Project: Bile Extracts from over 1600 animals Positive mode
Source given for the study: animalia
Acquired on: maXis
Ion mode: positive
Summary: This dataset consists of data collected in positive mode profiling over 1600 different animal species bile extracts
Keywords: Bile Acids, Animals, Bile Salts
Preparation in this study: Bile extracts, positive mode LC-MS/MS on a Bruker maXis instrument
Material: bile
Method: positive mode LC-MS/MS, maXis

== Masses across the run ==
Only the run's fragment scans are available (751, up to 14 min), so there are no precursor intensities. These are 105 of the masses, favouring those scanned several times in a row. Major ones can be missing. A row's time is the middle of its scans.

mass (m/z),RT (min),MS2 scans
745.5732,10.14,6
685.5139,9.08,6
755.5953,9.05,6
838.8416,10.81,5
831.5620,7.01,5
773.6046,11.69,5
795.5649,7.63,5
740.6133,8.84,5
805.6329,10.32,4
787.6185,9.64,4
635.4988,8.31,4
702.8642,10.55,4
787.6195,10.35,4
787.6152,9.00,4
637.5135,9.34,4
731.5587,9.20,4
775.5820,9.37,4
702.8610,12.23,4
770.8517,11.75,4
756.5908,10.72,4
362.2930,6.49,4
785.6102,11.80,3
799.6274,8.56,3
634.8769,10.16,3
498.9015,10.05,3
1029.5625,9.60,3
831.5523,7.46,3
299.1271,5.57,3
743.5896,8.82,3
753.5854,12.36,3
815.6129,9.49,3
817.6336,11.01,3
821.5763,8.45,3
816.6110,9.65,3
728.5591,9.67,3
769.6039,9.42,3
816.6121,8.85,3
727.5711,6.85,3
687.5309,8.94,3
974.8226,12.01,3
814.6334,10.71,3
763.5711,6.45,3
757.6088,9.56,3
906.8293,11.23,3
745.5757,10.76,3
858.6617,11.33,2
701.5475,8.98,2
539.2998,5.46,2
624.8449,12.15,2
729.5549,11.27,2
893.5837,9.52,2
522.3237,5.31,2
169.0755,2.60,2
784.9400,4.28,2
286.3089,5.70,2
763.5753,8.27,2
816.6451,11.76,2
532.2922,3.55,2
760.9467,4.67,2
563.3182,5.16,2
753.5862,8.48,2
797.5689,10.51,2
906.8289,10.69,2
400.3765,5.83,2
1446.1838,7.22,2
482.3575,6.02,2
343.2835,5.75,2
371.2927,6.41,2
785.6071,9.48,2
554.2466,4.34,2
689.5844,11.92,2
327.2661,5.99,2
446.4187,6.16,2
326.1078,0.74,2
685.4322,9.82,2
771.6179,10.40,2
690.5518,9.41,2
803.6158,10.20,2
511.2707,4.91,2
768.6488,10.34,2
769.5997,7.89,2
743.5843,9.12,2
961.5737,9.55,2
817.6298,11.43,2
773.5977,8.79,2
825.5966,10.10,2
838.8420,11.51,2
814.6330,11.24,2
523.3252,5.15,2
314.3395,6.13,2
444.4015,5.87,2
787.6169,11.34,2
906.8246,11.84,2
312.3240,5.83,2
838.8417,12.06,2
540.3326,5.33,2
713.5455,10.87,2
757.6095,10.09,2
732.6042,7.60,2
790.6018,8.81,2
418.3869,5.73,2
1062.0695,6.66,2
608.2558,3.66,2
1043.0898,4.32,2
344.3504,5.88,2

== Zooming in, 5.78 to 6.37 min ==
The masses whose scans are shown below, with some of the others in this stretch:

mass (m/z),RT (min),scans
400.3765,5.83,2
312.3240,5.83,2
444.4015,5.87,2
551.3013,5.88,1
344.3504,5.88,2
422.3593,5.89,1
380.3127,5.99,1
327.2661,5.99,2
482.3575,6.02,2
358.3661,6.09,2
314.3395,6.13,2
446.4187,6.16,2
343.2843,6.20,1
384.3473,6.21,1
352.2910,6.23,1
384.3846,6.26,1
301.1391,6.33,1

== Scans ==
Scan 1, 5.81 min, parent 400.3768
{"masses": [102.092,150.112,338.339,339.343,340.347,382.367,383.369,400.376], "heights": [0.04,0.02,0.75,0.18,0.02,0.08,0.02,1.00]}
[M+H]+ of C24H49NO3; probably CCCCCCCCC=CCCCCCCCCN(CCO)CCOCCO or a near isomer.
Peaks: 102.092 C5H12NO+; 338.339 C22H44NO+ loss of C2H6O2; 382.367 C24H48NO2+ loss of H2O; 400.376 C24H50NO3+ precursor

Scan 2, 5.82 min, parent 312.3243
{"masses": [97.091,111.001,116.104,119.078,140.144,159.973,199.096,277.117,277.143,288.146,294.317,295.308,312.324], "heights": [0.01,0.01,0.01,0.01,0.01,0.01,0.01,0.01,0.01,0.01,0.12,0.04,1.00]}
Ion formula probably C20H42NO+.
Peaks: 140.144 C9H18N+ loss of C11H24O; 294.317 C20H40N+ loss of H2O; 312.324 C20H42NO+ precursor

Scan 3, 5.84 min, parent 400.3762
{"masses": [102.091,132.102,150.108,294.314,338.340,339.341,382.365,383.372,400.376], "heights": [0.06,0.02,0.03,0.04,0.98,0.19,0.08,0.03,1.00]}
[M+H]+ of C24H49NO3; probably CCCCCCCCC=CCCCCCCCCN(CCO)CCOCCO or a near isomer.
Peaks: 102.091 C5H12NO+; 338.340 C22H44NO+ loss of C2H6O2; 382.365 C24H48NO2+ loss of H2O; 400.376 C24H50NO3+ precursor

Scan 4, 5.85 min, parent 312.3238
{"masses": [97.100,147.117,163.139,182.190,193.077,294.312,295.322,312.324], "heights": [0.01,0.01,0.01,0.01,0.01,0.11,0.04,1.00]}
Ion C20H42NO+, likely [M+H]+ of C20H41NO; structure open.
Peaks: 97.100 C7H13+; 182.190 C12H24N+ loss of C8H18O; 294.312 C20H40N+ loss of H2O; 312.324 C20H42NO+ precursor

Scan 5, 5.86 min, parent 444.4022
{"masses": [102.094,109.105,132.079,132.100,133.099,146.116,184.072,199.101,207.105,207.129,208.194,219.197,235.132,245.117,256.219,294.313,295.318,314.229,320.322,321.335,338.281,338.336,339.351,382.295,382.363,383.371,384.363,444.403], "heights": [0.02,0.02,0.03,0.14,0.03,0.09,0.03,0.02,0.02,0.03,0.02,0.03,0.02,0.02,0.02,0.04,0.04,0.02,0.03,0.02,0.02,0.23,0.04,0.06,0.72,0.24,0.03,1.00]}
Tentatively CCCCCCCCC=CCCCCCCCCN(CCOCCO)CCOCCO or a related isomer (C26H53NO4, [M+H]+).
Peaks: 132.100 C6H14NO2+; 146.116 C7H16NO2+; 219.197 C12H27O3+; 294.313 C20H40N+ loss of C6H14O4; 382.363 C24H48NO2+ loss of C2H6O2; 444.403 C26H54NO4+ precursor

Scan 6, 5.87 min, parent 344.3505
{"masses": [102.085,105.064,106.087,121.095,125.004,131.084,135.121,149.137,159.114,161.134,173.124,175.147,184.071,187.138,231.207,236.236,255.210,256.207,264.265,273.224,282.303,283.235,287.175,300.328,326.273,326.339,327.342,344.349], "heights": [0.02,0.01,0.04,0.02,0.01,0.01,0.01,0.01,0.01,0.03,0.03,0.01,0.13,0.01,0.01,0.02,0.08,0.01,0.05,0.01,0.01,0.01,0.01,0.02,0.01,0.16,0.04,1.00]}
Mass differences fit H2O to 326.339. Fragments with one fitting formula: 121.095 C4H13N2O2+, 106.087 C4H12NO2+, 105.064 C3H9N2O2+.

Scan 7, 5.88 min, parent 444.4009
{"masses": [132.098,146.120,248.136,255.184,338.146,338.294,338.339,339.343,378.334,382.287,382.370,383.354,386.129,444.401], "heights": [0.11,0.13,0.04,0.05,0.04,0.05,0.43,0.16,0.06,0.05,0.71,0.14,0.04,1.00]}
Tentatively CCCCCCCCC=CCCCCCCCCN(CCOCCO)CCOCCO or a related isomer (C26H53NO4, [M+H]+). This scan alone may not settle the call.
Peaks: 338.339 C22H44NO+ loss of C4H10O3; 378.334 C24H44NO2+; 382.370 C24H48NO2+ loss of C2H6O2; 383.354 C24H47O3+ loss of C2H7NO; 444.401 C26H54NO4+ precursor

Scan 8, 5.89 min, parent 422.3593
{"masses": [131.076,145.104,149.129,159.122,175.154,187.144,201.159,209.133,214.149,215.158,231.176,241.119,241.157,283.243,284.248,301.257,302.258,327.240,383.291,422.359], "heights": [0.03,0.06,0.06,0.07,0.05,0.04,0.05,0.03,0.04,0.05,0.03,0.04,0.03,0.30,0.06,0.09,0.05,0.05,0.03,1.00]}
Appears at about the same time as scan 1, and the two masses fit one molecule, C24H49NO3, as [M+H]+ there and [M+Na]+ here. The ion is then C24H49NNaO3+.

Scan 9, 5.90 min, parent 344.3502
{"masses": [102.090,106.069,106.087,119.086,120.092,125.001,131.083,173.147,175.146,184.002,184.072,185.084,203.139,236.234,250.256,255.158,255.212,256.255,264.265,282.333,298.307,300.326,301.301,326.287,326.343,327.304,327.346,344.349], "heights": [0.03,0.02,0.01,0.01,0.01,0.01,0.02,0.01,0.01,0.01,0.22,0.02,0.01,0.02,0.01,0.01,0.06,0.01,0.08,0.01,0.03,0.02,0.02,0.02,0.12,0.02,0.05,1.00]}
Mass differences fit C2H6O to 298.307. Fragments with one fitting formula: 106.087 C4H12NO2+.

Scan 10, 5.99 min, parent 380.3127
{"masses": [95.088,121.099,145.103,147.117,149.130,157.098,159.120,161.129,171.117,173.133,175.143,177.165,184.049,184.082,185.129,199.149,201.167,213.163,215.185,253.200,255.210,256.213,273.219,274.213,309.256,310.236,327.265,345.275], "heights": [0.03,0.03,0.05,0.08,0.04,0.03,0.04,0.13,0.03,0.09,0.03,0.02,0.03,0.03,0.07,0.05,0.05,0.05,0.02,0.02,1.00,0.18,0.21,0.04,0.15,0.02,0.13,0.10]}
Mass differences fit H2O + NH3 to 345.275. Fragments with one fitting formula: 147.117 C11H15+.

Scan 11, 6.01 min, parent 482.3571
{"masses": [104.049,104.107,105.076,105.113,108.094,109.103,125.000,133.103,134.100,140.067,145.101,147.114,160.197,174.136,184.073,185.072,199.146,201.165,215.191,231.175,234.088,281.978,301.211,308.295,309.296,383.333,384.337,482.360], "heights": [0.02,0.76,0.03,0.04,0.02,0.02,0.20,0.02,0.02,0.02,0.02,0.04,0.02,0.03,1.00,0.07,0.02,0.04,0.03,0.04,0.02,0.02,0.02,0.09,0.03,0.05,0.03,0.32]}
Probably LPC O-16:0, C24H52NO6P, as [M+H]+.
Peaks: 104.107 C5H14NO+; 125.000 C2H6O4P+; 184.073 C5H15NO4P+; 482.360 C24H53NO6P+ precursor

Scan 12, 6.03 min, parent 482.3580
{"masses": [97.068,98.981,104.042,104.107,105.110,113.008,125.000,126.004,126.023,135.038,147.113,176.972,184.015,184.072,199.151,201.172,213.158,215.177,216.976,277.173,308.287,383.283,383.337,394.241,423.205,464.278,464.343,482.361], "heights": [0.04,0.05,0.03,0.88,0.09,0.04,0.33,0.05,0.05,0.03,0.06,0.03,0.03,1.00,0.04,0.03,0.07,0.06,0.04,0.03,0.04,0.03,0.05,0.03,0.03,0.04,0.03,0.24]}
Probably LPC O-16:0, C24H52NO6P, as [M+H]+.
Peaks: 104.107 C5H14NO+; 125.000 C2H6O4P+; 184.072 C5H15NO4P+; 215.177 C16H23+; 482.361 C24H53NO6P+ precursor

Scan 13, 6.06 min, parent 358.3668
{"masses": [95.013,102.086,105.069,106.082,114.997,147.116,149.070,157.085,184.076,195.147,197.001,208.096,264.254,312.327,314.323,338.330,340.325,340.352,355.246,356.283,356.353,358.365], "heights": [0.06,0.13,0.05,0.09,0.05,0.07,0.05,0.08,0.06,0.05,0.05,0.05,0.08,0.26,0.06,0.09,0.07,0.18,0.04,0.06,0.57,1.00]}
Ion formula probably C22H48NO2+.

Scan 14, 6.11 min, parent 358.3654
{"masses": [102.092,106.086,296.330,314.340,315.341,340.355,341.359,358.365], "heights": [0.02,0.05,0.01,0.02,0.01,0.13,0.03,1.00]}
The ion is C22H48NO2+.
Peaks: 296.330 C20H42N+ loss of C2H6O2; 314.340 C20H44NO+ loss of C2H4O; 340.355 C22H46NO+ loss of H2O; 358.365 C22H48NO2+ precursor

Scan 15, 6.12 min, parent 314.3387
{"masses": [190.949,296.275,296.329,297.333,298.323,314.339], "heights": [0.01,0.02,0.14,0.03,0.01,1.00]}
Mass differences fit H2O to 296.329. Candidate ion formulas, none certain: C20H44NO+ 0.63. Top candidate: [M+H]+ of C20H43NO.

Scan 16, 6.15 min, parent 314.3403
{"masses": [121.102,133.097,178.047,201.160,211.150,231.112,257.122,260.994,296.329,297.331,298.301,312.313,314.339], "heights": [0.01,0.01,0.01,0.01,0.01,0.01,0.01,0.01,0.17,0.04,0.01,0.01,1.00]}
Mass differences fit H2O to 296.329. Candidate ion formulas, none certain: C20H44NO+ 0.80. Top candidate: [M+H]+ of C20H43NO.

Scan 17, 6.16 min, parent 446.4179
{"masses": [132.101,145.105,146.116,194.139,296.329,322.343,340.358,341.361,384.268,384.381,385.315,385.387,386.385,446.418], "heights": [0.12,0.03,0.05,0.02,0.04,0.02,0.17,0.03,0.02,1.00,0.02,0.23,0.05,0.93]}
[M+H]+ of C26H55NO4; probably CCCCCCCCCCCCCCCCCCN(CCOCCO)CCOCCO or a near isomer.
Peaks: 132.101 C6H14NO2+; 146.116 C7H16NO2+; 296.329 C20H42N+ loss of C6H14O4; 340.358 C22H46NO+ loss of C4H10O3; 384.381 C24H50NO2+ loss of C2H6O2; 446.418 C26H56NO4+ precursor

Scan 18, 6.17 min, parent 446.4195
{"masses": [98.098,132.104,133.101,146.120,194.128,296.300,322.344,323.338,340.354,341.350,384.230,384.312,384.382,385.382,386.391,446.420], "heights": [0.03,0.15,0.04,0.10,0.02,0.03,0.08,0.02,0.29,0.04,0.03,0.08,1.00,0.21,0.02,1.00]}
Candidate ion formulas, none certain: C26H56NO4+ 0.13.

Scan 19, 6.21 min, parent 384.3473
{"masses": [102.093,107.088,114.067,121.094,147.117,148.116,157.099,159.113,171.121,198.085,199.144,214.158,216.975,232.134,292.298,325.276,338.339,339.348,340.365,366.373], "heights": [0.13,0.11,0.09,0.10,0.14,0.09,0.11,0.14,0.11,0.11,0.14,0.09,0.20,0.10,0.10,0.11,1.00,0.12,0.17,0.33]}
The ion is C23H46NO3+.
Peaks: 147.117 C11H15+; 157.099 C12H13+; 292.298 C20H38N+ loss of C3H8O3; 325.276 C20H37O3+ loss of C3H9N; 338.339 C22H44NO+ loss of CH2O2

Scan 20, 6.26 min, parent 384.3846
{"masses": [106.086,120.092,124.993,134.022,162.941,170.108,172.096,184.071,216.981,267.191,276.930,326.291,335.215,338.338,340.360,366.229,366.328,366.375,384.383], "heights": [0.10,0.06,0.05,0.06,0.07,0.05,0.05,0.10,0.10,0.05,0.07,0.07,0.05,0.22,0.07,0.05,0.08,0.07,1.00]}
Mass differences fit H2O to 366.375. Fragments with one fitting formula: 106.086 C4H12NO2+.

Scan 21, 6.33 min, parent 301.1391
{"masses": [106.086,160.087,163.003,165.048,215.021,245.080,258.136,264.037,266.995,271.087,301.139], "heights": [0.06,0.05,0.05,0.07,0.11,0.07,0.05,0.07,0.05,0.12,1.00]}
Ion formula probably C16H22NaO4+. This scan alone may not settle the call.

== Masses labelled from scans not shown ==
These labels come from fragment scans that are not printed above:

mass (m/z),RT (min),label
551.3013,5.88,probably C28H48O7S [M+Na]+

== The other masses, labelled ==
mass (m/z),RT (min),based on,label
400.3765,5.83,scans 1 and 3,"likely CCCCCCCCC=CCCCCCCCCN(CCO)CCOCCO or an isomer, C24H49NO3 [M+H]+, usually a lab contaminant"
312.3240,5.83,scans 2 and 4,probably C20H41NO [M+H]+
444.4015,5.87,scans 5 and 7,"tentatively CCCCCCCCC=CCCCCCCCCN(CCOCCO)CCOCCO or an isomer, C26H53NO4 [M+H]+, usually a lab contaminant"
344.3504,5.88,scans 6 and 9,unassigned
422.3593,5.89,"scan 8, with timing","probably [M+Na]+ of the molecule that gives 400.3765 (likely CCCCCCCCC=CCCCCCCCCN(CCO)CCOCCO or an isomer), usually a lab contaminant"
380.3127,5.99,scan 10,unassigned
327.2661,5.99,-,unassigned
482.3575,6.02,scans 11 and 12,"likely LPC O-16:0, C24H52NO6P [M+H]+"
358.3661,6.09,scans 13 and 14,tentatively C22H48NO2+
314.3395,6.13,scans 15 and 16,unassigned
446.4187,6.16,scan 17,"likely CCCCCCCCCCCCCCCCCCN(CCOCCO)CCOCCO or an isomer, C26H55NO4 [M+H]+, usually a lab contaminant"
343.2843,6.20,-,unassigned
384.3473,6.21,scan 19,C23H46NO3+
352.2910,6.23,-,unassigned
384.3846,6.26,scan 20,unassigned
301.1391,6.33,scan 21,tentatively C16H22NaO4+

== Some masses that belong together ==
- At 5.83 min, 2 masses probably come from one molecule, likely CCCCCCCCC=CCCCCCCCCN(CCO)CCOCCO or an isomer (C24H49NO3), usually a lab contaminant: 400.3765 [M+H]+ and 422.3593 [M+Na]+.